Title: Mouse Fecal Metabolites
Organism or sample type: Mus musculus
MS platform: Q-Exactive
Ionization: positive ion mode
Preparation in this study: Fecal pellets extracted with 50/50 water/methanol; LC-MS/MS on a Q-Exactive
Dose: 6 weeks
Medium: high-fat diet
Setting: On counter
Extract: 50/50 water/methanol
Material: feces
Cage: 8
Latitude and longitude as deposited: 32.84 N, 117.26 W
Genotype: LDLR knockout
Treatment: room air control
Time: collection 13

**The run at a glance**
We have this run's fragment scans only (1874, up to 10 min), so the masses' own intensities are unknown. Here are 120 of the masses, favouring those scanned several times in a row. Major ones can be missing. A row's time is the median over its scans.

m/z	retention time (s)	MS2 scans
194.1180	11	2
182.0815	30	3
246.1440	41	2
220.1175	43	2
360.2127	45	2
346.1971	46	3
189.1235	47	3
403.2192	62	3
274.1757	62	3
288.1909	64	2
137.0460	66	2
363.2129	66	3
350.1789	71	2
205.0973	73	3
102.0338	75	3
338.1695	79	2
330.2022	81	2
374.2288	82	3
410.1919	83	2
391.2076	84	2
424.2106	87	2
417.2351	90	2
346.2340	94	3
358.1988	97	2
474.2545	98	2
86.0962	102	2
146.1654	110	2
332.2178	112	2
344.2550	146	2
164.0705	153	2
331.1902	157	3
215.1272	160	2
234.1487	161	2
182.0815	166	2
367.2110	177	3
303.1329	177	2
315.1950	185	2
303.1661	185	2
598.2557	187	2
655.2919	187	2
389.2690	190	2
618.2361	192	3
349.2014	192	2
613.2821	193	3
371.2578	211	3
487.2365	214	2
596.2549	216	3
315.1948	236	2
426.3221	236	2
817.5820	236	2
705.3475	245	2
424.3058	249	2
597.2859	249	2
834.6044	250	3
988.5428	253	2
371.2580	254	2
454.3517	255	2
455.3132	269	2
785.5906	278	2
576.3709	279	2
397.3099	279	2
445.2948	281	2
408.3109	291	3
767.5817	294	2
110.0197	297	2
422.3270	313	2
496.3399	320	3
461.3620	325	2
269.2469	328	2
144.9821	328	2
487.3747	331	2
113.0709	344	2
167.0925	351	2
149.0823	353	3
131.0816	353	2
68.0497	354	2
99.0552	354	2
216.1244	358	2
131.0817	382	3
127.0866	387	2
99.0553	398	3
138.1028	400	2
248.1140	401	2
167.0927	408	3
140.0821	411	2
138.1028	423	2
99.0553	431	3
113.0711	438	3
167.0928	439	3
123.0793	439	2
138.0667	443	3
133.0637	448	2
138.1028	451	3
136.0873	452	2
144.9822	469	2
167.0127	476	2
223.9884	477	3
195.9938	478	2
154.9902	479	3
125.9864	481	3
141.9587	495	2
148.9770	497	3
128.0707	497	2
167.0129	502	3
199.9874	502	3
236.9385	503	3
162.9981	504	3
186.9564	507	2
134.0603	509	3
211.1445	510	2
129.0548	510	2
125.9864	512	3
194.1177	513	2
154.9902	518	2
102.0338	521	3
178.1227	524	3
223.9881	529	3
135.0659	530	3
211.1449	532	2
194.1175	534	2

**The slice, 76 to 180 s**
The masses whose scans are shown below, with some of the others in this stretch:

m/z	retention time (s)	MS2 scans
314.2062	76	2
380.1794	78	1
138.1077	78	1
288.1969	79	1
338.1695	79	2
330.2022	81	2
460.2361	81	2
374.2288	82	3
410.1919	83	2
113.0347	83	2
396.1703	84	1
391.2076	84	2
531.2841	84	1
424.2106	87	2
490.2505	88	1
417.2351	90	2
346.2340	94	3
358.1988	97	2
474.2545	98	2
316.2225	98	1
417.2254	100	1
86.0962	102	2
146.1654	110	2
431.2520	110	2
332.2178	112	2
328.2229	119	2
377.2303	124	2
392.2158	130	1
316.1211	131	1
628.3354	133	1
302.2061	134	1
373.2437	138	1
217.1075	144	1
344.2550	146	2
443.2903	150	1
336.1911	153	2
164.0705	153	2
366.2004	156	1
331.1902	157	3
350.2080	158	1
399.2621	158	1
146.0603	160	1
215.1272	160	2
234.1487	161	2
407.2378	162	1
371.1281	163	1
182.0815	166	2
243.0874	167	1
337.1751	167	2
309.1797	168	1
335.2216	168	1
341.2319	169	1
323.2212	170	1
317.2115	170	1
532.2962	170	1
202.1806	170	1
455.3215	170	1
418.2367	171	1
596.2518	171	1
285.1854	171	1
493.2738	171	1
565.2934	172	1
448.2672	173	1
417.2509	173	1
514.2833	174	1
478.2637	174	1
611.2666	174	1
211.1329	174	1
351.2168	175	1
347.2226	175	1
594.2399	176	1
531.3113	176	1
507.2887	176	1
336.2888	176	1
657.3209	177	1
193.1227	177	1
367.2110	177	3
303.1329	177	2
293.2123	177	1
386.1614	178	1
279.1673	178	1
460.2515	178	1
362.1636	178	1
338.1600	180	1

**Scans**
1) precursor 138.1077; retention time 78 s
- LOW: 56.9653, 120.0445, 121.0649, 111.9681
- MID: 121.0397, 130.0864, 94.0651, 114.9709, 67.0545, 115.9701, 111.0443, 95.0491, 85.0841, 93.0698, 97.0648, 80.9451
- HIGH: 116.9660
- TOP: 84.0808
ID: Not annotated.

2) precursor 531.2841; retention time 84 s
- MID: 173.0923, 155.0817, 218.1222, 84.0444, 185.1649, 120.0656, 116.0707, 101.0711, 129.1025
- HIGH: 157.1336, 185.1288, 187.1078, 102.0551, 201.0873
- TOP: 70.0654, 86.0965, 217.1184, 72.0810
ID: By mass alone: 120.0656 C4H10NO3+, 116.0707 C5H10NO2+, 102.0551 C4H8NO2+, 101.0711 C4H9N2O+, 86.0965 C5H12N+, 84.0444 C4H6NO+, 72.0810 C4H10N+, 70.0654 C4H8N+. Commonly read as 86.0965 (leucine or isoleucine immonium), 84.0444 (glutamate or glutamine fragment), 70.0654 (proline immonium), though other structures fit.

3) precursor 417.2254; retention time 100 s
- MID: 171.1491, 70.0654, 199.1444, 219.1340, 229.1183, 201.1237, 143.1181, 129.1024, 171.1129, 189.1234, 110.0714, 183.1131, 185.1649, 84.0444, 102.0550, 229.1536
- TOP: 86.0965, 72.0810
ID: By mass alone: 102.0550 C4H8NO2+, 86.0965 C5H12N+, 84.0444 C4H6NO+, 72.0810 C4H10N+, 70.0654 C4H8N+. Commonly read as 86.0965 (leucine or isoleucine immonium), 70.0654 (proline immonium), though other structures fit.

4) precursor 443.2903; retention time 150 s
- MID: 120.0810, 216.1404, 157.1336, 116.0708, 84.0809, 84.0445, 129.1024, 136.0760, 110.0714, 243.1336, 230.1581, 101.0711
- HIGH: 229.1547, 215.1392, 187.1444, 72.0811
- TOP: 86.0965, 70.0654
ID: By mass alone: 120.0810 C8H10N+, 116.0708 C5H10NO2+, 101.0711 C4H9N2O+, 86.0965 C5H12N+, 84.0809 C5H10N+, 84.0445 C4H6NO+, 72.0811 C4H10N+, 70.0654 C4H8N+. Commonly read as 86.0965 (leucine or isoleucine immonium), 70.0654 (proline immonium), though other structures fit. Ranked ion formulas (unconfirmed): C26H39N2O4+ 0.33.

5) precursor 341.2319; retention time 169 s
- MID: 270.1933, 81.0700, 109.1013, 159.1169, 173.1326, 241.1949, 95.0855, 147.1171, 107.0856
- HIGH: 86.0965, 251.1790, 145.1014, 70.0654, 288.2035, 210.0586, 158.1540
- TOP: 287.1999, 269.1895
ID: Losses from the precursor: 3 H2O to 287.1999. By mass alone: 173.1326 C13H17+, 159.1169 C12H15+, 147.1171 C11H15+, 145.1014 C11H13+, 109.1013 C8H13+, 107.0856 C8H11+, 95.0855 C7H11+, 86.0965 C5H12N+, 81.0700 C6H9+, 70.0654 C4H8N+. Commonly read as 86.0965 (leucine or isoleucine immonium), 70.0654 (proline immonium), though other structures fit.

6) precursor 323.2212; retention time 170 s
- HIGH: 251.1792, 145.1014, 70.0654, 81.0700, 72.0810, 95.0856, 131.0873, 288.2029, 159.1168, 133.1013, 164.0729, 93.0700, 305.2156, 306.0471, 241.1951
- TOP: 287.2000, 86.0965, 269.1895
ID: Losses from the precursor: 2 H2O to 287.2000, 3 H2O to 269.1895. By mass alone: 159.1168 C12H15+, 145.1014 C11H13+, 133.1013 C10H13+, 95.0856 C7H11+, 93.0700 C7H9+, 86.0965 C5H12N+, 81.0700 C6H9+, 72.0810 C4H10N+, 70.0654 C4H8N+. Commonly read as 86.0965 (leucine or isoleucine immonium), 70.0654 (proline immonium), though other structures fit.

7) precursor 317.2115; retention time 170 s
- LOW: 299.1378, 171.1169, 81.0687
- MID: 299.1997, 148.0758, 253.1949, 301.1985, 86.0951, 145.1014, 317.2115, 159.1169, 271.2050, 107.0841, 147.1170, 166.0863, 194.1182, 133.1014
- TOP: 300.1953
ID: Losses from the precursor: H2O to 299.1997, CH2O2 + H2O to 253.1949. By mass alone: 159.1169 C12H15+, 147.1170 C11H15+, 145.1014 C11H13+, 133.1014 C10H13+.

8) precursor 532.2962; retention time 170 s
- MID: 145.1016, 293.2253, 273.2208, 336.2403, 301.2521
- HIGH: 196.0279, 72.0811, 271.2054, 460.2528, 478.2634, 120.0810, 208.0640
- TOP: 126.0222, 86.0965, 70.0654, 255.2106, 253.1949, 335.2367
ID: C26H46NO8S+; most likely C26H45NO8S as [M+H]+. No structure assigned. Likely class: Steroids and steroid derivatives.
Peak formulas, by exact mass: m/z 478.2634 C26H40NO5S+ | m/z 460.2528 C26H38NO4S+ | m/z 335.2367 C24H31O+ | m/z 301.2521 C21H33O+ | m/z 273.2208 C19H29O+ | m/z 271.2054 C19H27O+ | m/z 255.2106 C19H27+ | m/z 253.1949 C19H25+ | m/z 208.0640 C7H14NO4S+ | m/z 196.0279 C5H10NO5S+ | m/z 145.1016 C11H13+ | m/z 126.0222 C2H8NO3S+ | m/z 120.0810 C8H10N+ | m/z 86.0965 C5H12N+ | m/z 72.0811 C4H10N+ | m/z 70.0654 C4H8N+

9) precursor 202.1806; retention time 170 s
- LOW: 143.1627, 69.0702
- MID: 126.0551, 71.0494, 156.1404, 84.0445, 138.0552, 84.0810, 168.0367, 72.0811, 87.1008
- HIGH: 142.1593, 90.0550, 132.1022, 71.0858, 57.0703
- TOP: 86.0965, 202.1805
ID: [M+H]+ of C11H23NO2; best candidate, uncertain: CCCCCC(CC)NC(C)C(=O)O.
Peak formulas, by exact mass: m/z 202.1805 C11H24NO2+ precursor | m/z 142.1593 C9H20N+ | m/z 132.1022 C6H14NO2+ | m/z 90.0550 C3H8NO2+ | m/z 86.0965 C5H12N+ | m/z 84.0810 C5H10N+ | m/z 84.0445 C4H6NO+ | m/z 72.0811 C4H10N+ | m/z 71.0858 C5H11+ | m/z 71.0494 C4H7O+ | m/z 69.0702 C5H9+ | m/z 57.0703 C4H9+
Structure candidates for C11H23NO2 [M+H]+, most likely first: CCCCCC(CC)NC(C)C(=O)O 55% | 4-methyl-2-(pentan-2-ylamino)pentanoic acid, CCCC(C)NC(CC(C)C)C(=O)O 8% | CCCCCC(CC)NCCC(=O)O (in silico) 3% | something else 34%

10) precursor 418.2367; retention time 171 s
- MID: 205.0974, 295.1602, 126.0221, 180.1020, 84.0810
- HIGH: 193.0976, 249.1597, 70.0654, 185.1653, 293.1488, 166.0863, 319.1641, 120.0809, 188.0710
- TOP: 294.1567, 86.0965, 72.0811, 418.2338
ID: By mass alone: 120.0809 C8H10N+, 86.0965 C5H12N+, 84.0810 C5H10N+, 72.0811 C4H10N+, 70.0654 C4H8N+. Commonly read as 120.0809 (phenylalanine immonium), 86.0965 (leucine or isoleucine immonium), 70.0654 (proline immonium), though other structures fit.

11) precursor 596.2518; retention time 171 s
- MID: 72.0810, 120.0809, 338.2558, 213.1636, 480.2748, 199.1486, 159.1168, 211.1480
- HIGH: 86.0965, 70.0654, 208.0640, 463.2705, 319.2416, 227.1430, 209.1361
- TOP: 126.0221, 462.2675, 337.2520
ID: [M+H]+ of C26H45NO10S2; a weak lead is 3-Sulfocholyltaurine, CC(CCC(=O)NCCS(=O)(=O)O)C1CCC2C3C(O)CC4CC(OS(=O)(=O)O)CCC4(C)C3CC(O)C12C or something close to it. Likely class: Steroids and steroid derivatives.
Peak formulas, by exact mass: m/z 337.2520 C24H33O+ | m/z 319.2416 C24H31+ | m/z 227.1430 C16H19O+ | m/z 213.1636 C16H21+ | m/z 211.1480 C16H19+ | m/z 209.1361 C13H21S+ | m/z 208.0640 C7H14NO4S+ | m/z 199.1486 C15H19+ | m/z 159.1168 C12H15+ | m/z 126.0221 C2H8NO3S+ | m/z 120.0809 C8H10N+ | m/z 86.0965 C5H12N+ | m/z 72.0810 C4H10N+ | m/z 70.0654 C4H8N+
Structure candidates for C26H45NO10S2 [M+H]+, most likely first: 3-Sulfocholyltaurine, CC(CCC(=O)NCCS(=O)(=O)O)C1CCC2C3C(O)CC4CC(OS(=O)(=O)O)CCC4(C)C3CC(O)C12C 14% | something else 86%

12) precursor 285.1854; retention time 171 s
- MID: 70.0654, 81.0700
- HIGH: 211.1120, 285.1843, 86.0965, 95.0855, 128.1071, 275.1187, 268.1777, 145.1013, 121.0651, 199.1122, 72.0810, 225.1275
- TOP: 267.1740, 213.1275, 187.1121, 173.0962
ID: Losses from the precursor: H2O to 267.1740. By mass alone: 145.1013 C11H13+, 95.0855 C7H11+, 86.0965 C5H12N+, 81.0700 C6H9+, 72.0810 C4H10N+, 70.0654 C4H8N+. Commonly read as 86.0965 (leucine or isoleucine immonium), 70.0654 (proline immonium), though other structures fit.

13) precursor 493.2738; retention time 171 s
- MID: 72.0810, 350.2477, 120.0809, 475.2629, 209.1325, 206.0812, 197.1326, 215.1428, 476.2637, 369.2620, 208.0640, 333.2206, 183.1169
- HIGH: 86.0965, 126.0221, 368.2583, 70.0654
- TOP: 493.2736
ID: Losses from the precursor: H2O to 475.2629. By mass alone: 120.0809 C8H10N+, 86.0965 C5H12N+, 72.0810 C4H10N+, 70.0654 C4H8N+. Commonly read as 120.0809 (phenylalanine immonium), 86.0965 (leucine or isoleucine immonium), 70.0654 (proline immonium), though other structures fit. Ranked ion formulas (unconfirmed): C26H41N2O5S+ 0.41.

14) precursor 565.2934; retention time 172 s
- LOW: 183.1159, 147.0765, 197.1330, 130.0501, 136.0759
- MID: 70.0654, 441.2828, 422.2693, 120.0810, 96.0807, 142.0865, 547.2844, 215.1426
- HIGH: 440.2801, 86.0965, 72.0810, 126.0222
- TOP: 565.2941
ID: Losses from the precursor: H2O to 547.2844. By mass alone: 130.0501 C5H8NO3+, 120.0810 C8H10N+, 96.0807 C6H10N+, 86.0965 C5H12N+, 72.0810 C4H10N+, 70.0654 C4H8N+. Commonly read as 120.0810 (phenylalanine immonium), 86.0965 (leucine or isoleucine immonium), 70.0654 (proline immonium), though other structures fit. Ranked ion formulas (unconfirmed): C29H45N2O7S+ 0.24.

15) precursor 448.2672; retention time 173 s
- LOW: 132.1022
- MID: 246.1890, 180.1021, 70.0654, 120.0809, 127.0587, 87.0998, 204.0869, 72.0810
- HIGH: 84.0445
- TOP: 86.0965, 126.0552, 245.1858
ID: By mass alone: 120.0809 C8H10N+, 86.0965 C5H12N+, 84.0445 C4H6NO+, 72.0810 C4H10N+, 70.0654 C4H8N+. Commonly read as 86.0965 (leucine or isoleucine immonium), 84.0445 (glutamate or glutamine fragment), though other structures fit.

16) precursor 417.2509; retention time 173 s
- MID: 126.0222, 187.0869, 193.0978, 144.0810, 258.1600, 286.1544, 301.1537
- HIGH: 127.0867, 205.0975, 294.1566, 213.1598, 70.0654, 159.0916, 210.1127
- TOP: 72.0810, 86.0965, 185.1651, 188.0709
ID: [M+H]+ of C22H32N4O4; a weak lead is CC(C)CC(NC(=O)C(N)C(C)C)C(=O)NC(Cc1c[nH]c2ccccc12)C(=O)O or something close to it. Likely class: Polypeptides.
Peak formulas, by exact mass: m/z 301.1537 C17H21N2O3+ | m/z 294.1566 C15H22N2O4+• | m/z 286.1544 C16H20N3O2+ | m/z 258.1600 C15H20N3O+ | m/z 213.1598 C11H21N2O2+ | m/z 210.1127 C11H16NO3+ | m/z 205.0975 C11H13N2O2+ | m/z 193.0978 C10H13N2O2+ | m/z 188.0709 C11H10NO2+ | m/z 187.0869 C11H11N2O+ | m/z 185.1651 C10H21N2O+ | m/z 159.0916 C10H11N2+ | m/z 144.0810 C10H10N+ | m/z 127.0867 C6H11N2O+ | m/z 86.0965 C5H12N+ | m/z 72.0810 C4H10N+ | m/z 70.0654 C4H8N+
Structure candidates for C22H32N4O4 [M+H]+, most likely first: CC(C)CC(NC(=O)C(N)C(C)C)C(=O)NC(Cc1c[nH]c2ccccc12)C(=O)O 14% | CCC(C)C(NC(=O)C(N)C(C)C)C(=O)NC(Cc1c[nH]c2ccccc12)C(=O)O 5% | something else 81%

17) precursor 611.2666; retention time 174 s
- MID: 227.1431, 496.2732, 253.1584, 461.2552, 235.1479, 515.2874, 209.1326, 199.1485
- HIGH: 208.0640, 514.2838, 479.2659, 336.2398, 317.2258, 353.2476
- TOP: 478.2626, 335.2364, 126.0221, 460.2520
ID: C26H47N2O10S2+; most likely C26H43NO10S2 as [M+NH4]+. No structure assigned.
Peak formulas, by exact mass: m/z 514.2838 C26H44NO7S+ | m/z 496.2732 C23H46NO6S2+ | m/z 227.1431 C16H19O+ | m/z 208.0640 C7H14NO4S+ | m/z 199.1485 C15H19+ | m/z 126.0221 C2H8NO3S+

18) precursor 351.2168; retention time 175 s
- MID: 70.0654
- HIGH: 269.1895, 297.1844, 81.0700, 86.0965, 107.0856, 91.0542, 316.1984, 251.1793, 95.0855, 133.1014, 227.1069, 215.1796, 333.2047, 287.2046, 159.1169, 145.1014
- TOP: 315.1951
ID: Losses from the precursor: 2 H2O to 315.1951, 3 H2O to 297.1844. By mass alone: 159.1169 C12H15+, 145.1014 C11H13+, 133.1014 C10H13+, 107.0856 C8H11+, 95.0855 C7H11+, 91.0542 C7H7+, 86.0965 C5H12N+, 81.0700 C6H9+, 70.0654 C4H8N+. Commonly read as 91.0542 (benzyl or tropylium), 86.0965 (leucine or isoleucine immonium), 70.0654 (proline immonium), though other structures fit.

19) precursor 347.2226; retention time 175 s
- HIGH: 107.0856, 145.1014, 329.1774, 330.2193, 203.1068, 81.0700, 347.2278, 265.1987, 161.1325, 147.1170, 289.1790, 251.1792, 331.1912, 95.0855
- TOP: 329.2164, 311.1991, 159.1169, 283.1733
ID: C21H31O4+; most likely C21H30O4 as [M+H]+. No structure assigned.
Peak formulas, by exact mass: m/z 331.1912 C20H27O4+ | m/z 311.1991 C21H27O2+ | m/z 289.1790 C18H25O3+ | m/z 251.1792 C19H23+ | m/z 203.1068 C13H15O2+ | m/z 161.1325 C12H17+ | m/z 159.1169 C12H15+ | m/z 147.1170 C11H15+ | m/z 145.1014 C11H13+ | m/z 107.0856 C8H11+ | m/z 95.0855 C7H11+ | m/z 81.0700 C6H9+

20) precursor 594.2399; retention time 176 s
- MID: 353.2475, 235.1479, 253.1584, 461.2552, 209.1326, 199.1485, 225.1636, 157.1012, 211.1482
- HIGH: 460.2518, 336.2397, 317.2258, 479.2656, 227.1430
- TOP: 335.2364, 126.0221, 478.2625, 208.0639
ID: Elutes with scan 17, and together they fit one molecule, C26H43NO10S2, as [M+NH4]+ there and [M+H]+ here. So this ion is probably C26H44NO10S2+.
Peak formulas, by exact mass: m/z 353.2475 C24H33O2+ | m/z 335.2364 C24H31O+ | m/z 317.2258 C24H29+ | m/z 253.1584 C18H21O+ | m/z 235.1479 C18H19+ | m/z 227.1430 C16H19O+ | m/z 225.1636 C17H21+ | m/z 211.1482 C16H19+ | m/z 209.1326 C16H17+ | m/z 208.0639 C7H14NO4S+ | m/z 199.1485 C15H19+ | m/z 157.1012 C12H13+ | m/z 126.0221 C2H8NO3S+

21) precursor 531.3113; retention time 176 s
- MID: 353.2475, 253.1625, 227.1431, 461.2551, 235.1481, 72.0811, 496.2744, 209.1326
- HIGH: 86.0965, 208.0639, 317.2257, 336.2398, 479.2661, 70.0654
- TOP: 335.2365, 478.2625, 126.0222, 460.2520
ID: [M+NH4]+ of C26H43NO7S; a weak lead is 7-oxo-taurodeoxycholate, CC(CCC(=O)NCCS(=O)(=O)O)C1CCC2C3C(=O)CC4CC(O)CCC4(C)C3CC(O)C12C or something close to it. Likely class: Steroids and steroid derivatives.
Peak formulas, by exact mass: m/z 496.2744 C26H42NO6S+ | m/z 478.2625 C26H40NO5S+ | m/z 460.2520 C26H38NO4S+ | m/z 253.1625 C15H25OS+ | m/z 227.1431 C16H19O+ | m/z 208.0639 C7H14NO4S+ | m/z 126.0222 C2H8NO3S+ | m/z 86.0965 C5H12N+ | m/z 72.0811 C4H10N+ | m/z 70.0654 C4H8N+
Structure candidates for C26H43NO7S [M+NH4]+, most likely first: 7-oxo-taurodeoxycholate, CC(CCC(=O)NCCS(=O)(=O)O)C1CCC2C3C(=O)CC4CC(O)CCC4(C)C3CC(O)C12C 39% | something else 61%

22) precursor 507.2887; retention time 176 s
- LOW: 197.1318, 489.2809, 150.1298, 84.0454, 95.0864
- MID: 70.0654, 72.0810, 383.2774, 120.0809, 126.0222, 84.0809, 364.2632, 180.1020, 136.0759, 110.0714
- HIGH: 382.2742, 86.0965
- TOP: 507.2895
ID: Ion formula probably C27H43N2O5S+. Another ion of the same compound would help confirm this.
Peak formulas, by exact mass: m/z 507.2895 C27H43N2O5S+ precursor | m/z 489.2809 C27H41N2O4S+ | m/z 382.2742 C25H36NO2+ | m/z 364.2632 C25H34NO+ | m/z 197.1318 C15H17+ | m/z 180.1020 C10H14NO2+ | m/z 136.0759 C8H10NO+ | m/z 126.0222 C2H8NO3S+ | m/z 120.0809 C8H10N+ | m/z 95.0864 C7H11+ | m/z 86.0965 C5H12N+ | m/z 84.0809 C5H10N+ | m/z 84.0454 C4H6NO+ | m/z 72.0810 C4H10N+ | m/z 70.0654 C4H8N+

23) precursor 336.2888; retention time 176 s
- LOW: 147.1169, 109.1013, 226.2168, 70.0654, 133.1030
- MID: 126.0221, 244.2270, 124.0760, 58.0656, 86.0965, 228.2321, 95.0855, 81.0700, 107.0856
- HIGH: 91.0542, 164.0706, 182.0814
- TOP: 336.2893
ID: C21H38NO2+; most likely C21H38NO2 as [M]+. No structure assigned.
Peak formulas, by exact mass: m/z 336.2893 C21H38NO2+ precursor | m/z 244.2270 C14H30NO2+ | m/z 228.2321 C14H30NO+ | m/z 226.2168 C14H28NO+ | m/z 147.1169 C11H15+ | m/z 124.0760 C7H10NO+ | m/z 109.1013 C8H13+ | m/z 107.0856 C8H11+ | m/z 95.0855 C7H11+ | m/z 91.0542 C7H7+ | m/z 86.0965 C5H12N+ | m/z 81.0700 C6H9+ | m/z 70.0654 C4H8N+ | m/z 58.0656 C3H8N+
Structure candidates for C21H38NO2 [M]+, most likely first: C[N+](C)(CCCCCCCCCCC(O)CO)Cc1ccccc1 (in silico) 20% | something else 80%

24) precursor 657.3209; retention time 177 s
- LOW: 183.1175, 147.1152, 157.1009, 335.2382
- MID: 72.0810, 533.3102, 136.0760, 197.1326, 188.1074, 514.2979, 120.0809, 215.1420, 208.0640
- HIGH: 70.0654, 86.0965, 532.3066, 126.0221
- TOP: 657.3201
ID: By mass alone: 157.1009 C12H13+, 120.0809 C8H10N+, 86.0965 C5H12N+, 72.0810 C4H10N+, 70.0654 C4H8N+. Commonly read as 120.0809 (phenylalanine immonium), 86.0965 (leucine or isoleucine immonium), 70.0654 (proline immonium), though other structures fit.

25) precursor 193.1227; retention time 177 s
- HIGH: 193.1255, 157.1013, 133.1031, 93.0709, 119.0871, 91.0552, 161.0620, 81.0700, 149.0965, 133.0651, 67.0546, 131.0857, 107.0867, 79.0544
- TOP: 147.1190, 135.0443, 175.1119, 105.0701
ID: The ion is C12H17O2+. Possibly formed in the source.
Peak formulas, by exact mass: m/z 175.1119 C12H15O+ | m/z 157.1013 C12H13+ | m/z 149.0965 C10H13O+ | m/z 135.0443 C8H7O2+ | m/z 133.0651 C9H9O+ | m/z 131.0857 C10H11+ | m/z 107.0867 C8H11+ | m/z 105.0701 C8H9+ | m/z 93.0709 C7H9+ | m/z 91.0552 C7H7+ | m/z 81.0700 C6H9+ | m/z 79.0544 C6H7+ | m/z 67.0546 C5H7+

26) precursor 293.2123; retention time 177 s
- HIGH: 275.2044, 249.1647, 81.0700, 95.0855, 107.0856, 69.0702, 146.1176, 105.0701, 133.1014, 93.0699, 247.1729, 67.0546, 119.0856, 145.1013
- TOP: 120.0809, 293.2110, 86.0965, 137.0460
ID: By mass alone: 145.1013 C11H13+, 133.1014 C10H13+, 119.0856 C9H11+, 107.0856 C8H11+, 105.0701 C8H9+, 95.0855 C7H11+, 93.0699 C7H9+, 86.0965 C5H12N+, 81.0700 C6H9+, 69.0702 C5H9+, 67.0546 C5H7+. Commonly read as 86.0965 (leucine or isoleucine immonium), though other structures fit.

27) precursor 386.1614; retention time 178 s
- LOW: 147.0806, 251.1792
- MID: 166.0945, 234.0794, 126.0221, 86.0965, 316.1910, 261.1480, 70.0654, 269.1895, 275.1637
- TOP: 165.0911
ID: [M+H]+ of C18H27NO6S; best candidate, uncertain: alpha-CEHC taurine, Cc1c(C)c2c(c(C)c1O)CCC(C)(CCC(=O)NCCS(=O)(=O)O)O2.
Peak formulas, by exact mass: m/z 275.1637 C17H23O3+ | m/z 261.1480 C16H21O3+ | m/z 234.0794 C9H16NO4S+ | m/z 165.0911 C10H13O2+ | m/z 147.0806 C10H11O+ | m/z 126.0221 C2H8NO3S+ | m/z 86.0965 C5H12N+ | m/z 70.0654 C4H8N+
Structure candidates for C18H27NO6S [M+H]+, most likely first: alpha-CEHC taurine, Cc1c(C)c2c(c(C)c1O)CCC(C)(CCC(=O)NCCS(=O)(=O)O)O2 65% | something else 35%

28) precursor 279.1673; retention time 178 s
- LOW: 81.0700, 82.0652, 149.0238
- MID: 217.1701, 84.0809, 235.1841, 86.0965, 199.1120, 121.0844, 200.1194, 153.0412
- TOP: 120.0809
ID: By mass alone: 86.0965 C5H12N+, 84.0809 C5H10N+. Commonly read as 84.0809 (lysine or pipecolate immonium), though other structures fit.

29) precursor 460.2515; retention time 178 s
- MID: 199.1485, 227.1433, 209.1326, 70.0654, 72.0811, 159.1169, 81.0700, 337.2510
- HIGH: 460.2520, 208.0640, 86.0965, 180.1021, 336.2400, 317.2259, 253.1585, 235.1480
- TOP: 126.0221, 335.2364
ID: Ion formula probably C26H38NO4S+.
Peak formulas, by exact mass: m/z 460.2520 C26H38NO4S+ precursor | m/z 337.2510 C24H33O+ | m/z 335.2364 C24H31O+ | m/z 317.2259 C24H29+ | m/z 253.1585 C18H21O+ | m/z 235.1480 C18H19+ | m/z 227.1433 C16H19O+ | m/z 209.1326 C16H17+ | m/z 208.0640 C7H14NO4S+ | m/z 199.1485 C15H19+ | m/z 180.1021 C10H14NO2+ | m/z 159.1169 C12H15+ | m/z 126.0221 C2H8NO3S+ | m/z 86.0965 C5H12N+ | m/z 81.0700 C6H9+ | m/z 72.0811 C4H10N+ | m/z 70.0654 C4H8N+

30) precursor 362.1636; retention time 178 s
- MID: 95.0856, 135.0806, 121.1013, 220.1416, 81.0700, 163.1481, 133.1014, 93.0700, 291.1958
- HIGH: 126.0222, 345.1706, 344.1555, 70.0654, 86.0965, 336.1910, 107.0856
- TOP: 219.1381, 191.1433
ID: Ion formula probably C16H28NO6S+.
Peak formulas, by exact mass: m/z 219.1381 C14H19O2+ | m/z 191.1433 C13H19O+ | m/z 163.1481 C12H19+ | m/z 135.0806 C9H11O+ | m/z 133.1014 C10H13+ | m/z 126.0222 C2H8NO3S+ | m/z 121.1013 C9H13+ | m/z 107.0856 C8H11+ | m/z 95.0856 C7H11+ | m/z 93.0700 C7H9+ | m/z 86.0965 C5H12N+ | m/z 81.0700 C6H9+ | m/z 70.0654 C4H8N+

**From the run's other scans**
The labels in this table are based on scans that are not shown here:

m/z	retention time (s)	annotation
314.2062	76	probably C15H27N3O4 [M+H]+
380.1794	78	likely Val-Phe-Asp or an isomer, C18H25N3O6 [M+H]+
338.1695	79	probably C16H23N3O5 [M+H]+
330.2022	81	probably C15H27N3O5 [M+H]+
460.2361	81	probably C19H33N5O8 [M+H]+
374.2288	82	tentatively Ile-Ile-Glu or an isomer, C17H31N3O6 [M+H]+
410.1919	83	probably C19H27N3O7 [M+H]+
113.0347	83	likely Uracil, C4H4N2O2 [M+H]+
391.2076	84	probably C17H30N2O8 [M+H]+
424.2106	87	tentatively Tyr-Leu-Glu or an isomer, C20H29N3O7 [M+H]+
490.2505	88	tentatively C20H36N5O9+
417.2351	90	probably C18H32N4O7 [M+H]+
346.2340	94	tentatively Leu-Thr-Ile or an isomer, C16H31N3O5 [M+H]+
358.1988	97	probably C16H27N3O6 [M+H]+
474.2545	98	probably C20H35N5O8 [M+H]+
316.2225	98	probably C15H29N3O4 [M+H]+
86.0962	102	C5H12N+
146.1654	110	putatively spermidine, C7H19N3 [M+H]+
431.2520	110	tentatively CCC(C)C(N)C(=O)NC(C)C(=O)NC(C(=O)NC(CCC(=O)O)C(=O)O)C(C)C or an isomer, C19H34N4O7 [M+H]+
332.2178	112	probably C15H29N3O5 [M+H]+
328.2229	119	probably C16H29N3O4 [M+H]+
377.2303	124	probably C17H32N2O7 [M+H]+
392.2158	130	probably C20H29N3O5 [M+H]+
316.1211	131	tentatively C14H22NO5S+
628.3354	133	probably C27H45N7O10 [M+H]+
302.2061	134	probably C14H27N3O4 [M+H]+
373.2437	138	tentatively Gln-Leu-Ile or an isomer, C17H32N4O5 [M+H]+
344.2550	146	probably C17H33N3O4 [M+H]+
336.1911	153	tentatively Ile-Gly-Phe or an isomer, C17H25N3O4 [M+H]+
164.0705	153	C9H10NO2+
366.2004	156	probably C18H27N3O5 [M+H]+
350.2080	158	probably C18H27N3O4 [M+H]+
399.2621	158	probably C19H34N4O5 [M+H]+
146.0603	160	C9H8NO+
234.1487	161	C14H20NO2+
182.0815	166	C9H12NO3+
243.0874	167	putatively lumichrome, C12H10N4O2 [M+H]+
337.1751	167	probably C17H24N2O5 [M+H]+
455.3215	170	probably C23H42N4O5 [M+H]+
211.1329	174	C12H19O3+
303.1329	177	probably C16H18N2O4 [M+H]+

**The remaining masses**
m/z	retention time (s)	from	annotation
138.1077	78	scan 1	unknown
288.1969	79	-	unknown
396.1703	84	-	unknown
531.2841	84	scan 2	unknown
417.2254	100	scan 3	unknown
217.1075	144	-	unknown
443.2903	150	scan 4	unknown
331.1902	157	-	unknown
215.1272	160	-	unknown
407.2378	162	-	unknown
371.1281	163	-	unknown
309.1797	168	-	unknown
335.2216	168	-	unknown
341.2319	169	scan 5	unknown
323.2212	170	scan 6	unknown
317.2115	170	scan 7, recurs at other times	unknown (perhaps background, or a peak's tail)
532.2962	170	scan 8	probably C26H45NO8S [M+H]+
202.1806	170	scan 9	tentatively CCCCCC(CC)NC(C)C(=O)O, C11H23NO2 [M+H]+
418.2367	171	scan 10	unknown
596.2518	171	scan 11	tentatively 3-Sulfocholyltaurine or an isomer, C26H45NO10S2 [M+H]+
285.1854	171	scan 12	unknown
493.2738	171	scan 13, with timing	probably [M+K]+ of the molecule that gives 455.3215 (C23H42N4O5)
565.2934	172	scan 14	unknown
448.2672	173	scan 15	unknown
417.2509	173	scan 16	tentatively CC(C)CC(NC(=O)C(N)C(C)C)C(=O)NC(Cc1c[nH]c2ccccc12)C(=O)O or an isomer, C22H32N4O4 [M+H]+
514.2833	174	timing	probably [M+H]+ of the molecule that gives 531.3113 (tentatively 7-oxo-taurodeoxycholate or an isomer)
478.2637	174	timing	probably [M+H-2H2O]+ of the molecule that gives 531.3113 (tentatively 7-oxo-taurodeoxycholate or an isomer)
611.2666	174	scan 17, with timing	probably [M+NH4]+ of the molecule that gives 594.2399 (C26H43NO10S2)
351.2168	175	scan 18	unknown
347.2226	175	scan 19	probably C21H30O4 [M+H]+
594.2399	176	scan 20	probably C26H43NO10S2 [M+H]+
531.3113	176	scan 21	tentatively 7-oxo-taurodeoxycholate or an isomer, C26H43NO7S [M+NH4]+
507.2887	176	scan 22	tentatively C27H43N2O5S+
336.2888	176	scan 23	probably C21H38NO2 [M]+
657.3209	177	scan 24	unknown
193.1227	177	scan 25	C12H17O2+
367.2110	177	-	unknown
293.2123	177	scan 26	unknown
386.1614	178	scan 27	tentatively alpha-CEHC taurine, C18H27NO6S [M+H]+
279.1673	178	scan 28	unknown
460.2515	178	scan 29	tentatively C26H38NO4S+
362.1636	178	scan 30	tentatively C16H28NO6S+
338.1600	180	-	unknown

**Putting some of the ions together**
- At 170 s, 2 masses probably come from one molecule, C23H42N4O5: 455.3215 [M+H]+ and 493.2738 [M+K]+.
- At 176 s, 2 masses probably come from one molecule, C26H43NO10S2: 594.2399 [M+H]+ and 611.2666 [M+NH4]+.
- At 176 s, 3 masses probably come from one molecule, tentatively 7-oxo-taurodeoxycholate or an isomer (C26H43NO7S): 531.3113 [M+NH4]+, 514.2833 [M+H]+ and 478.2637 [M+H-2H2O]+.